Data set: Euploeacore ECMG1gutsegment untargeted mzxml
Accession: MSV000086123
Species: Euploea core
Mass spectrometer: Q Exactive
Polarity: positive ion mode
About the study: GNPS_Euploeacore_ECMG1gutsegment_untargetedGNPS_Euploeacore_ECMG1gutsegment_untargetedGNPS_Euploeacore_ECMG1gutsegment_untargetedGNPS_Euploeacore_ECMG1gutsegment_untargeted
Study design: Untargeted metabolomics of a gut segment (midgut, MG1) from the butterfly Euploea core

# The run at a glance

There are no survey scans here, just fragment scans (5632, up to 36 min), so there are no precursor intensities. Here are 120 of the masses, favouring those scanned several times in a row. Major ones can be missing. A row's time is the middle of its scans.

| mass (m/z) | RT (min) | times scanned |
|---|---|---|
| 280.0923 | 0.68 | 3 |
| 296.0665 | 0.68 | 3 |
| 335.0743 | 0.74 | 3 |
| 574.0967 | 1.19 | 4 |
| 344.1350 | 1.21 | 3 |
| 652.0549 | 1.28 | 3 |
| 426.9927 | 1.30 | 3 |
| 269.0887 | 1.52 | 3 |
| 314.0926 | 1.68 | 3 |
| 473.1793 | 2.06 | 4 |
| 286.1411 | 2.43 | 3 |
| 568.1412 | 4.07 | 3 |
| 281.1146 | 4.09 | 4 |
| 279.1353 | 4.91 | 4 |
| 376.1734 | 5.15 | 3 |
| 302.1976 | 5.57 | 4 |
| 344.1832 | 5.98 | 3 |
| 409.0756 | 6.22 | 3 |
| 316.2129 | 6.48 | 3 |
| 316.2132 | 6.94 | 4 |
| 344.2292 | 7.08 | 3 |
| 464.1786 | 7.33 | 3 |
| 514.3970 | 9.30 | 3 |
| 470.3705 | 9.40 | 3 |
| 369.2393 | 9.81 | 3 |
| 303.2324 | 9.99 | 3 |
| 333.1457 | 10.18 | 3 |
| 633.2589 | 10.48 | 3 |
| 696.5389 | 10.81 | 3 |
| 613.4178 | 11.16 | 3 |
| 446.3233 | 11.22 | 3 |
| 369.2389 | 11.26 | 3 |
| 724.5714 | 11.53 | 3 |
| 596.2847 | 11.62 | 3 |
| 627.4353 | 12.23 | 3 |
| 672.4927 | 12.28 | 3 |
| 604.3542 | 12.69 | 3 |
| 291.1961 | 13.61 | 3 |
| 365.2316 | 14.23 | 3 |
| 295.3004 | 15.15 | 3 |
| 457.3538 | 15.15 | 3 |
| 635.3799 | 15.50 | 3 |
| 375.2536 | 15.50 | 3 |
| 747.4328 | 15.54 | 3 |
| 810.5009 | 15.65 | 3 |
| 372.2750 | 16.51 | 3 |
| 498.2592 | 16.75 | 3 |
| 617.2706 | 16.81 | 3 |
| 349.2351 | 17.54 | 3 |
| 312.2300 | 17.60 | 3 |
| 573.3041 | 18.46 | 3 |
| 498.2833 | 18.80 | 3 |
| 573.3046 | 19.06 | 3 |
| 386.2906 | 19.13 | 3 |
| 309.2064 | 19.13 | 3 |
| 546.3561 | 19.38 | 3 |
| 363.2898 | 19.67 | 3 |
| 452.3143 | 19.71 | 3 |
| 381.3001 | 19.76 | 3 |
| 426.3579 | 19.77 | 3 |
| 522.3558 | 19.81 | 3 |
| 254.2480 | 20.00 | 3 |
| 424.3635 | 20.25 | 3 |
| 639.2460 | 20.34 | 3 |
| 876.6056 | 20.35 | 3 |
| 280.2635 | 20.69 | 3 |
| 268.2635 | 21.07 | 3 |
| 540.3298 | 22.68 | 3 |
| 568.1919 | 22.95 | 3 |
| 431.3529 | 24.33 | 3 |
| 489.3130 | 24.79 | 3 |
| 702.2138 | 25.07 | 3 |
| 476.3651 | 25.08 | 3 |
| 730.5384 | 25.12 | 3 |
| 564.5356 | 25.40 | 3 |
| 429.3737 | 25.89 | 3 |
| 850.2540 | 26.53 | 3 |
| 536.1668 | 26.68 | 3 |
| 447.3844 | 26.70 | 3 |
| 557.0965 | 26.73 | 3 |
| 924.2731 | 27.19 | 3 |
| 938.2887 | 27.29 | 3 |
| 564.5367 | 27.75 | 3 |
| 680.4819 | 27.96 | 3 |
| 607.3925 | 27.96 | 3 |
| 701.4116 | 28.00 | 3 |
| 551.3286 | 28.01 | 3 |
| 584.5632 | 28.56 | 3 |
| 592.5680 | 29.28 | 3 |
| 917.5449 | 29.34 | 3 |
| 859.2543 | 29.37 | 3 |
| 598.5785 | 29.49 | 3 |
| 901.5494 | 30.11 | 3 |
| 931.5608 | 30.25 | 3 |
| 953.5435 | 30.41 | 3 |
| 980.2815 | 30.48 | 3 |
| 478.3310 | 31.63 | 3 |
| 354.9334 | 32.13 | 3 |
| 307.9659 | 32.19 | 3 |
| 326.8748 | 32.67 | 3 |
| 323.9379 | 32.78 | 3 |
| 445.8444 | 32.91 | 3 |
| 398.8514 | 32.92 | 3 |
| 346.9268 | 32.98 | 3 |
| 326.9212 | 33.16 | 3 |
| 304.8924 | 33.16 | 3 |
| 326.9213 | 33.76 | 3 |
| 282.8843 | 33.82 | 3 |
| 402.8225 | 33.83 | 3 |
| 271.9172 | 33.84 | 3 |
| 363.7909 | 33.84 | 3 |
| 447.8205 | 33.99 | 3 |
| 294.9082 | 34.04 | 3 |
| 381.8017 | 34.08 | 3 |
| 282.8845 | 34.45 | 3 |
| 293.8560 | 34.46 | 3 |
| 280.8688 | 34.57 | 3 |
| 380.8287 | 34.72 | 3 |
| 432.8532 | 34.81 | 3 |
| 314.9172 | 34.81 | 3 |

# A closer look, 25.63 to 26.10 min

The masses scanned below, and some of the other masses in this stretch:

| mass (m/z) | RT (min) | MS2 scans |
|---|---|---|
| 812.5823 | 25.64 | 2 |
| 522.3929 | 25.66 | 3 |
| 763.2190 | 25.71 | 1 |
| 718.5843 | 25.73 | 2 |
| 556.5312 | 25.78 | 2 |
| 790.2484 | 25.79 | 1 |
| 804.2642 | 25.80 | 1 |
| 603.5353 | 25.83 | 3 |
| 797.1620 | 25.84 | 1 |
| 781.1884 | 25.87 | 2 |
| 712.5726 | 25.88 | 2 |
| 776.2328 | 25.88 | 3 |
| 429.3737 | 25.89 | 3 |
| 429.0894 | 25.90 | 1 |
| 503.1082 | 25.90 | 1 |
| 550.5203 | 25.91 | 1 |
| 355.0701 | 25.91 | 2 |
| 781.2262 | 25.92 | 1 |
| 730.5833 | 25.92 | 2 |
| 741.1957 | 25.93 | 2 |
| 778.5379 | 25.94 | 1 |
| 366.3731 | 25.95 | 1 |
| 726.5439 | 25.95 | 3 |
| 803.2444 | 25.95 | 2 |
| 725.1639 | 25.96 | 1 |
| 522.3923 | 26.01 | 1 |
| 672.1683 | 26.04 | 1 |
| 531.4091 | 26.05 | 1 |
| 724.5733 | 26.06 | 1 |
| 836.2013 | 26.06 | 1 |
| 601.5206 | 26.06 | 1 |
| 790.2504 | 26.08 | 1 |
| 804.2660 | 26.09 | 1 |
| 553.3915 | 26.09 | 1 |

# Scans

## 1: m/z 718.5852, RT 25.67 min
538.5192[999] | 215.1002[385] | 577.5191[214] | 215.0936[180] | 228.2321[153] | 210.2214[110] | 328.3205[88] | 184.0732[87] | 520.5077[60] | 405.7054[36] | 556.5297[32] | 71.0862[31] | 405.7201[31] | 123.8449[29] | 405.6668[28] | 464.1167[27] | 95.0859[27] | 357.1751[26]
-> C40H80NO9+; most likely C40H79NO9 as [M+H]+. No structure assigned. (p = 0.81).
Peak formulas, by exact mass:
  577.5191 = C37H69O4+
  538.5192 = C34H68NO3+
  520.5077 = C34H66NO2+
  328.3205 = C20H42NO2+
  228.2321 = C14H30NO+
  215.0936 = C13H13NO2+•
  210.2214 = C14H28N+

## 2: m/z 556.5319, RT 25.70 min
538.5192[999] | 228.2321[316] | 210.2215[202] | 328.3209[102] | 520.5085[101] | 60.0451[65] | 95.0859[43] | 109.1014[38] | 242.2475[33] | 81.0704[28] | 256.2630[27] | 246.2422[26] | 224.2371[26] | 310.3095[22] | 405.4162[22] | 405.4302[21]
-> C34H70NO4+; most likely C34H69NO4 as [M+H]+. No structure assigned. (p = 0.97). Class: Sphingolipids.
Peak formulas, by exact mass:
  538.5192 = C34H68NO3+ (loss of H2O)
  520.5085 = C34H66NO2+ (loss of 2 H2O)
  328.3209 = C20H42NO2+
  228.2321 = C14H30NO+
  210.2215 = C14H28N+
  95.0859 = C7H11+
  60.0451 = C2H6NO+

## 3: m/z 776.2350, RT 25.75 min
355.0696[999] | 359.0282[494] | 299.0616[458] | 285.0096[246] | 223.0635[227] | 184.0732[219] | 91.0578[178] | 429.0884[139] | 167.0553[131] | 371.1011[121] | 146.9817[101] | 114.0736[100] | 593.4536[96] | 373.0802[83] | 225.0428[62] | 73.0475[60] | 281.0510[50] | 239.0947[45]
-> Likely siloxane background ion. (p = 0.95)

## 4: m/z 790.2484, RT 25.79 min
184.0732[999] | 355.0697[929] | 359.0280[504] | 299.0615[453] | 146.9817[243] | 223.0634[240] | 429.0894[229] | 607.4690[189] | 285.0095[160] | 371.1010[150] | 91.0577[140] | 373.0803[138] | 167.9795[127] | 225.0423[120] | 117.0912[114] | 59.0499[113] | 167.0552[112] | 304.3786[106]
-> By mass alone: 117.0912 C6H13O2+, 59.0499 C3H7O+.

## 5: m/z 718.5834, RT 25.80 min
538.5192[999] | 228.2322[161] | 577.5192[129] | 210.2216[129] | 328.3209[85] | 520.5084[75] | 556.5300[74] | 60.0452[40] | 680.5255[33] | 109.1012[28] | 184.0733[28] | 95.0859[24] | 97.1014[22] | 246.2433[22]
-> A weak lead: HexCer 34:0;O3, C40H79NO9, [M+H]+. (p = 0.76).
Peak formulas, by exact mass:
  577.5192 = C37H69O4+
  556.5300 = C34H70NO4+
  538.5192 = C34H68NO3+
  520.5084 = C34H66NO2+
  328.3209 = C20H42NO2+
  228.2322 = C14H30NO+
  210.2216 = C14H28N+
  60.0452 = C2H6NO+

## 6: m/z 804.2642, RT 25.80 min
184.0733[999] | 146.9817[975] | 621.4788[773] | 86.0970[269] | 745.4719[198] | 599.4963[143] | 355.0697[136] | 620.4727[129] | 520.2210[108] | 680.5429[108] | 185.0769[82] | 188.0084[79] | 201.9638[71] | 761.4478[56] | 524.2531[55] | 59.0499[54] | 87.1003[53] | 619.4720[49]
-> By mass alone: 86.0970 C5H12N+, 59.0499 C3H7O+.

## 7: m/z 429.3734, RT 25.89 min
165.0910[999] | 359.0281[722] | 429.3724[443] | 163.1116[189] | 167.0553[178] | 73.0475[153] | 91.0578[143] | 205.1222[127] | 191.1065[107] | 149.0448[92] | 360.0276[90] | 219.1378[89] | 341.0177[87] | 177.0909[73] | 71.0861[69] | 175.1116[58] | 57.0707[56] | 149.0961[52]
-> Tentative composition C29H49O2+. (p = 0.58).
Ranked candidates:
  0.14 Cc1c(C)c2c(c(C)c1O)C=CC(C)(CCCC(C)CCCC(C)CCCC(C)C)O2 as [M+H]+
  0.09 Cc1c(C)c2c(c(C)c1O)CCC(C)(CCCC(C)CCCC(C)CCCC(C)(C)O)O2 as [M+H-H2O]+
  0.77 not listed
Peak formulas, by exact mass:
  429.3724 = C29H49O2+ precursor
  219.1378 = C14H19O2+
  205.1222 = C13H17O2+
  191.1065 = C12H15O2+
  177.0909 = C11H13O2+
  175.1116 = C12H15O+
  165.0910 = C10H13O2+
  163.1116 = C11H15O+
  149.0961 = C10H13O+
  71.0861 = C5H11+
  57.0707 = C4H9+

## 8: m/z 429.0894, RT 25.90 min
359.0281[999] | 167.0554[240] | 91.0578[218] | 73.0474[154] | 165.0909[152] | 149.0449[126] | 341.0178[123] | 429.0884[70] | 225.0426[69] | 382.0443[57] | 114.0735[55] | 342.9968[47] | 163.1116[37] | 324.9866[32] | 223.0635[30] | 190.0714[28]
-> Likely siloxane background ion. (p = 0.95)

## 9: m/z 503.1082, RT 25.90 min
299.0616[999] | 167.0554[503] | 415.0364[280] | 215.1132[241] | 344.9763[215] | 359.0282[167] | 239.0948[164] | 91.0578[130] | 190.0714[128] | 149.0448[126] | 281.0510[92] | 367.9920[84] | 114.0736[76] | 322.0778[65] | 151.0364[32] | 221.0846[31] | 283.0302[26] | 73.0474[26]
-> Likely siloxane background ion. (p = 0.95)

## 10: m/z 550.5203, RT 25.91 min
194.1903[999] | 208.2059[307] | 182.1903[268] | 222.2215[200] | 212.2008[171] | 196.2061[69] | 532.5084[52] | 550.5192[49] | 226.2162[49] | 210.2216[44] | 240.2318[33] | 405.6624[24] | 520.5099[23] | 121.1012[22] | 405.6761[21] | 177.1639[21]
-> C35H68NO3+; most likely C35H67NO3 as [M+H]+. No structure assigned. (p = 0.97).
Peak formulas, by exact mass:
  550.5192 = C35H68NO3+ precursor
  532.5084 = C35H66NO2+ (loss of H2O)
  226.2162 = C14H28NO+
  222.2215 = C15H28N+
  212.2008 = C13H26NO+
  210.2216 = C14H28N+
  208.2059 = C14H26N+
  196.2061 = C13H26N+
  194.1903 = C13H24N+
  182.1903 = C12H24N+

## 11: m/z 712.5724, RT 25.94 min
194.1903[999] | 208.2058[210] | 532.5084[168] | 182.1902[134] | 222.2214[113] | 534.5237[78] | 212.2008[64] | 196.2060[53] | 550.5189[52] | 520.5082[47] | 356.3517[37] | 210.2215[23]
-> A weak lead: HexCer 35:2;O2, C41H77NO8, [M+H]+. (p = 0.65).
Peak formulas, by exact mass:
  550.5189 = C35H68NO3+
  534.5237 = C35H68NO2+
  532.5084 = C35H66NO2+
  520.5082 = C34H66NO2+
  222.2214 = C15H28N+
  212.2008 = C13H26NO+
  208.2058 = C14H26N+
  196.2060 = C13H26N+
  194.1903 = C13H24N+
  182.1902 = C12H24N+

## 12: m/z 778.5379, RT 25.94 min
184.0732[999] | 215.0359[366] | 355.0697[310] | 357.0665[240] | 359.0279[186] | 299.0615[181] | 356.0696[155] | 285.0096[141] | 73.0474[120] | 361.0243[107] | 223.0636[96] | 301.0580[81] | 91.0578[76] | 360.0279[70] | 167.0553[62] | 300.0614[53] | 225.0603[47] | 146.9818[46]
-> C44H77NO8P+; most likely C44H76NO8P as [M+H]+. No structure assigned. (p = 0.90). Class: Glycerophospholipids.
Peak formulas, by exact mass:
  184.0732 = C5H15NO4P+

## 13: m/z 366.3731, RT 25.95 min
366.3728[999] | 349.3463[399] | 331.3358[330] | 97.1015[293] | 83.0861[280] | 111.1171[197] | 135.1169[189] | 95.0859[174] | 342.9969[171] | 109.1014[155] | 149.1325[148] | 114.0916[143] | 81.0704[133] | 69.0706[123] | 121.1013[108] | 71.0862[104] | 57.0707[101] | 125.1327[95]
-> C24H48NO+; most likely C24H47NO as [M+H]+. No structure assigned. (p = 0.94).
Peak formulas, by exact mass:
  366.3728 = C24H48NO+ precursor
  349.3463 = C24H45O+ (loss of NH3)
  331.3358 = C24H43+ (loss of H2O + NH3)
  149.1325 = C11H17+
  135.1169 = C10H15+
  125.1327 = C9H17+
  121.1013 = C9H13+
  114.0916 = C6H12NO+
  111.1171 = C8H15+
  109.1014 = C8H13+
  97.1015 = C7H13+
  95.0859 = C7H11+
  83.0861 = C6H11+
  81.0704 = C6H9+
  71.0862 = C5H11+
  69.0706 = C5H9+
  57.0707 = C4H9+

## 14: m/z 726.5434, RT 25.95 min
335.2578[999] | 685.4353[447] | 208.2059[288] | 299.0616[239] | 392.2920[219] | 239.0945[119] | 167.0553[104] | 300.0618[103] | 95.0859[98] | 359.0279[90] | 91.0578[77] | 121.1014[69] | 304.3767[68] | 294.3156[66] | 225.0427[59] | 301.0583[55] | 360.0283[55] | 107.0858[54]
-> C41H77NO7P+; most likely C41H76NO7P as [M+H]+. No structure assigned. (p = 0.95). Class: Glycerophospholipids.
Peak formulas, by exact mass:
  392.2920 = C20H43NO4P+
  335.2578 = C21H35O3+
  294.3156 = C20H40N+
  239.0945 = C15H13NO2+•
  208.2059 = C14H26N+
  121.1014 = C9H13+
  107.0858 = C8H11+
  95.0859 = C7H11+

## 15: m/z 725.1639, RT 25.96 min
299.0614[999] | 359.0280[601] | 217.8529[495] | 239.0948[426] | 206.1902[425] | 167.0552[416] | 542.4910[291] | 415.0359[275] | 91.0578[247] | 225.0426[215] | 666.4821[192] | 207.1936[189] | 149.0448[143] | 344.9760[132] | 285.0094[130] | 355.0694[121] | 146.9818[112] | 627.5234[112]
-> Not annotated.

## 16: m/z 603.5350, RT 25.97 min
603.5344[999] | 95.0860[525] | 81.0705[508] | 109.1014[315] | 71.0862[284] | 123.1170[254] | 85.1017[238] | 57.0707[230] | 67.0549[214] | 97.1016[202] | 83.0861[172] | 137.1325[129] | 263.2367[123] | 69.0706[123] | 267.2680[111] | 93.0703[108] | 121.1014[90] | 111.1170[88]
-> Ion formula C39H71O4+; adduct and structure open. (p = 0.99).
Peak formulas, by exact mass:
  603.5344 = C39H71O4+ precursor
  267.2680 = C18H35O+
  263.2367 = C18H31O+
  137.1325 = C10H17+
  123.1170 = C9H15+
  121.1014 = C9H13+
  111.1170 = C8H15+
  109.1014 = C8H13+
  97.1016 = C7H13+
  95.0860 = C7H11+
  93.0703 = C7H9+
  85.1017 = C6H13+
  83.0861 = C6H11+
  81.0705 = C6H9+
  71.0862 = C5H11+
  69.0706 = C5H9+
  67.0549 = C5H7+
  57.0707 = C4H9+

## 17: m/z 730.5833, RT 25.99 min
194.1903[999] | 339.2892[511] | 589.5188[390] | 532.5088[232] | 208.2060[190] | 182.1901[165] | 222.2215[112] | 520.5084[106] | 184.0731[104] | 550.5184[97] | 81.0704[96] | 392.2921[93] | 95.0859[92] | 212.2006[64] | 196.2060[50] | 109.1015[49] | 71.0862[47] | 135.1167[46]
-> Tentative composition C41H80NO9+. Another ion of the same compound would help confirm this. (p = 0.75).
Peak formulas, by exact mass:
  589.5188 = C38H69O4+
  550.5184 = C35H68NO3+
  532.5088 = C35H66NO2+
  520.5084 = C34H66NO2+
  339.2892 = C21H39O3+
  222.2215 = C15H28N+
  212.2006 = C13H26NO+
  208.2060 = C14H26N+
  196.2060 = C13H26N+
  194.1903 = C13H24N+
  182.1901 = C12H24N+
  135.1167 = C10H15+
  109.1015 = C8H13+
  95.0859 = C7H11+
  81.0704 = C6H9+
  71.0862 = C5H11+

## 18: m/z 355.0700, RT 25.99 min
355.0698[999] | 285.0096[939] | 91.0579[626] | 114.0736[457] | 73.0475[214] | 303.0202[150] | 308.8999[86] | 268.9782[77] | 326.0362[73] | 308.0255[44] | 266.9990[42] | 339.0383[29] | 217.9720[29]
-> Likely siloxane background ion. (p = 0.95)

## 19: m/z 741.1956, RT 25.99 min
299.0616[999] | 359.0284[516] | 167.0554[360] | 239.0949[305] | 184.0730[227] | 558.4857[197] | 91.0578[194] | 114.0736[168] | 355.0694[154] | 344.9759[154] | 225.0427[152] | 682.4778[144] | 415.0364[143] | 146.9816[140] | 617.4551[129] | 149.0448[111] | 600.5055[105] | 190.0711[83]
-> Likely siloxane background ion. A better scan would help confirm this. (p = 0.93)

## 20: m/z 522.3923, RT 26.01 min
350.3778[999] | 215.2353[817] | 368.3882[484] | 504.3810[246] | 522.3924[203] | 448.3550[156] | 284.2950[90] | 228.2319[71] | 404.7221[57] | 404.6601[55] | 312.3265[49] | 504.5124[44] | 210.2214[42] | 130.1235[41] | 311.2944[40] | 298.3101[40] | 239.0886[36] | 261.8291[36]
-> Likely the lipid LPE O-22:1 (C27H56NO6P, [M+H]+). (p = 0.75).
Peak formulas, by exact mass:
  522.3924 = C27H57NO6P+ precursor
  504.3810 = C27H55NO5P+ (loss of H2O)
  448.3550 = C24H51NO4P+ (loss of C3H6O2)
  368.3882 = C24H50NO+
  350.3778 = C24H48N+
  312.3265 = C20H42NO+
  311.2944 = C20H39O2+
  298.3101 = C19H40NO+
  284.2950 = C18H38NO+
  228.2319 = C14H30NO+
  210.2214 = C14H28N+
  130.1235 = C7H16NO+

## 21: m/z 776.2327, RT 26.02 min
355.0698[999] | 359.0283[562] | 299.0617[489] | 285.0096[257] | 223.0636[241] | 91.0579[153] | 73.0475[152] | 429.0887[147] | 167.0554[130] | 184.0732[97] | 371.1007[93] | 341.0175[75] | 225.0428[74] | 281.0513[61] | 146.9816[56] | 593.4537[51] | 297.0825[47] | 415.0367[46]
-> Likely siloxane background ion. (p = 0.95)

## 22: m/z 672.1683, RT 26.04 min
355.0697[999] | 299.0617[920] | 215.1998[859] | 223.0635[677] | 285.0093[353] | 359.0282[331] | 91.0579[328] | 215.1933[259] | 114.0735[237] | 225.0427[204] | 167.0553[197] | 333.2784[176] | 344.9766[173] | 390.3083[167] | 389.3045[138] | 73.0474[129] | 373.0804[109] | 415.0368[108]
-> No annotation.

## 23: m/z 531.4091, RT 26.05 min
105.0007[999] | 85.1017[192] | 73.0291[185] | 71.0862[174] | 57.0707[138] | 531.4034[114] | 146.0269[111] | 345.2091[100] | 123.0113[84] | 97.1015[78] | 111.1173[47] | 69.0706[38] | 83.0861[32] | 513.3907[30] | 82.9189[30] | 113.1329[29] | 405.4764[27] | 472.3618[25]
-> Likely CCCCCCCCCCCCOC(=O)CCSCCC(=O)OCCCCCCC(O)CCCCC or a close isomer (C30H58O5S, [M+H]+). (p = 0.84).
Peak formulas, by exact mass:
  531.4034 = C30H59O5S+ precursor
  345.2091 = C18H33O4S+
  123.0113 = C3H7O3S+
  111.1173 = C8H15+
  105.0007 = C3H5O2S+
  97.1015 = C7H13+
  85.1017 = C6H13+
  73.0291 = C3H5O2+
  71.0862 = C5H11+
  57.0707 = C4H9+

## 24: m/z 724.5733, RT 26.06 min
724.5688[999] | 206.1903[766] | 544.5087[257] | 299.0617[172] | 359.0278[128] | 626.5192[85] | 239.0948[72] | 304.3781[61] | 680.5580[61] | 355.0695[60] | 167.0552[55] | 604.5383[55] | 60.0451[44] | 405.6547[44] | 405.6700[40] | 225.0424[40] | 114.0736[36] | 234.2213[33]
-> Likely the lipid HexCer 36:3;O2 (C42H77NO8, [M+H]+). (p = 0.75).
Peak formulas, by exact mass:
  724.5688 = C42H78NO8+ precursor
  544.5087 = C36H66NO2+
  234.2213 = C16H28N+
  206.1903 = C14H24N+
  167.0552 = C5H11O6+
  60.0451 = C2H6NO+

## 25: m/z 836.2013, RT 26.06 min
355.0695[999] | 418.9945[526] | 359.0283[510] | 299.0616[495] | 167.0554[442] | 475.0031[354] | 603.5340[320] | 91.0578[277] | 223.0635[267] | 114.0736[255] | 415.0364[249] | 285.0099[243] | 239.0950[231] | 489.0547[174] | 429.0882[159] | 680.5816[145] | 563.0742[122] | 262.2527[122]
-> Likely siloxane background ion. (p = 0.95)

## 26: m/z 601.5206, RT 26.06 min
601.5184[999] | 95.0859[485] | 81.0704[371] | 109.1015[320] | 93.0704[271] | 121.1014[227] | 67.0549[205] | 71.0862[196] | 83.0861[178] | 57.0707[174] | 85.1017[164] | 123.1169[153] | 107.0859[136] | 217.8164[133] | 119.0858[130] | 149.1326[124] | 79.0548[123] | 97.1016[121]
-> Tentative composition C39H69O4+. (p = 0.53).
Peak formulas, by exact mass:
  601.5184 = C39H69O4+ precursor
  149.1326 = C11H17+
  123.1169 = C9H15+
  121.1014 = C9H13+
  119.0858 = C9H11+
  109.1015 = C8H13+
  107.0859 = C8H11+
  97.1016 = C7H13+
  95.0859 = C7H11+
  93.0704 = C7H9+
  85.1017 = C6H13+
  83.0861 = C6H11+
  81.0704 = C6H9+
  79.0548 = C6H7+
  71.0862 = C5H11+
  67.0549 = C5H7+
  57.0707 = C4H9+

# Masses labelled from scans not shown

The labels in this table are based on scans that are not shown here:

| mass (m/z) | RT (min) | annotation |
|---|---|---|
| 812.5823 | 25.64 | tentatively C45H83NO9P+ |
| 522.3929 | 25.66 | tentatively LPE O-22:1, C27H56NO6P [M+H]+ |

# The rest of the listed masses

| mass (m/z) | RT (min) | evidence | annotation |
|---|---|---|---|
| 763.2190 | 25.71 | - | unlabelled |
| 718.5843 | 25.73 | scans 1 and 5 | tentatively HexCer 34:0;O3, C40H79NO9 [M+H]+ |
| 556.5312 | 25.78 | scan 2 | probably C34H69NO4 [M+H]+ |
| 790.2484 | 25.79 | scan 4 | unlabelled |
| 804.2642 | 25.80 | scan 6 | unlabelled |
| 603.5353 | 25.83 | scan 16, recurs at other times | C39H71O4+ (perhaps background, or a peak's tail) |
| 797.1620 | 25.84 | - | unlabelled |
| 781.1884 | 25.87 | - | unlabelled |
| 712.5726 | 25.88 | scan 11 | tentatively HexCer 35:2;O2, C41H77NO8 [M+H]+ |
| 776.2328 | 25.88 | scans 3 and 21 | probably a siloxane background ion |
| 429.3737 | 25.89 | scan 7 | tentatively C29H49O2+ |
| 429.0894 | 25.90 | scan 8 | probably a siloxane background ion |
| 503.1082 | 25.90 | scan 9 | probably a siloxane background ion |
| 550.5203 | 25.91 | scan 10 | probably C35H67NO3 [M+H]+ |
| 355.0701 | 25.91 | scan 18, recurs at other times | probably a siloxane background ion (perhaps background, or a peak's tail) |
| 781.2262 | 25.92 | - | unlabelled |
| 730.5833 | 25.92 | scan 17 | tentatively C41H80NO9+ |
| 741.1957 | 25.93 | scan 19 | probably a siloxane background ion |
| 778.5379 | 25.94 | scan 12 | probably C44H76NO8P [M+H]+ |
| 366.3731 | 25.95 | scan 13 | probably C24H47NO [M+H]+ |
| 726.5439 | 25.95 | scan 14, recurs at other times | probably C41H76NO7P [M+H]+ (perhaps background, or a peak's tail) |
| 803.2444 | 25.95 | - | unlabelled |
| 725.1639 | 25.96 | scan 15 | unlabelled |
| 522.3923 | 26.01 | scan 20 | likely LPE O-22:1, C27H56NO6P [M+H]+ |
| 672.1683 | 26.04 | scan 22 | unlabelled |
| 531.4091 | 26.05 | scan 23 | likely CCCCCCCCCCCCOC(=O)CCSCCC(=O)OCCCCCCC(O)CCCCC or an isomer, C30H58O5S [M+H]+, usually a lab contaminant |
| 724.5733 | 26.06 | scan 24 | likely HexCer 36:3;O2, C42H77NO8 [M+H]+ |
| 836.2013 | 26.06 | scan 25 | probably a siloxane background ion |
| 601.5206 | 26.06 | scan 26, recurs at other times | tentatively C39H69O4+ (perhaps background, or a peak's tail) |
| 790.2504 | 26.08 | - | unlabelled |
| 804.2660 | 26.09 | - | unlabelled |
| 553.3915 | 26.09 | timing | probably [M+Na]+ of the molecule that gives 531.4091 (likely CCCCCCCCCCCCOC(=O)CCSCCC(=O)OCCCCCCC(O)CCCCC or an isomer), usually a lab contaminant |

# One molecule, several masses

- At 26.05 min, 2 masses probably come from one molecule, likely CCCCCCCCCCCCOC(=O)CCSCCC(=O)OCCCCCCC(O)CCCCC or an isomer (C30H58O5S), usually a lab contaminant: 531.4091 [M+H]+ and 553.3915 [M+Na]+.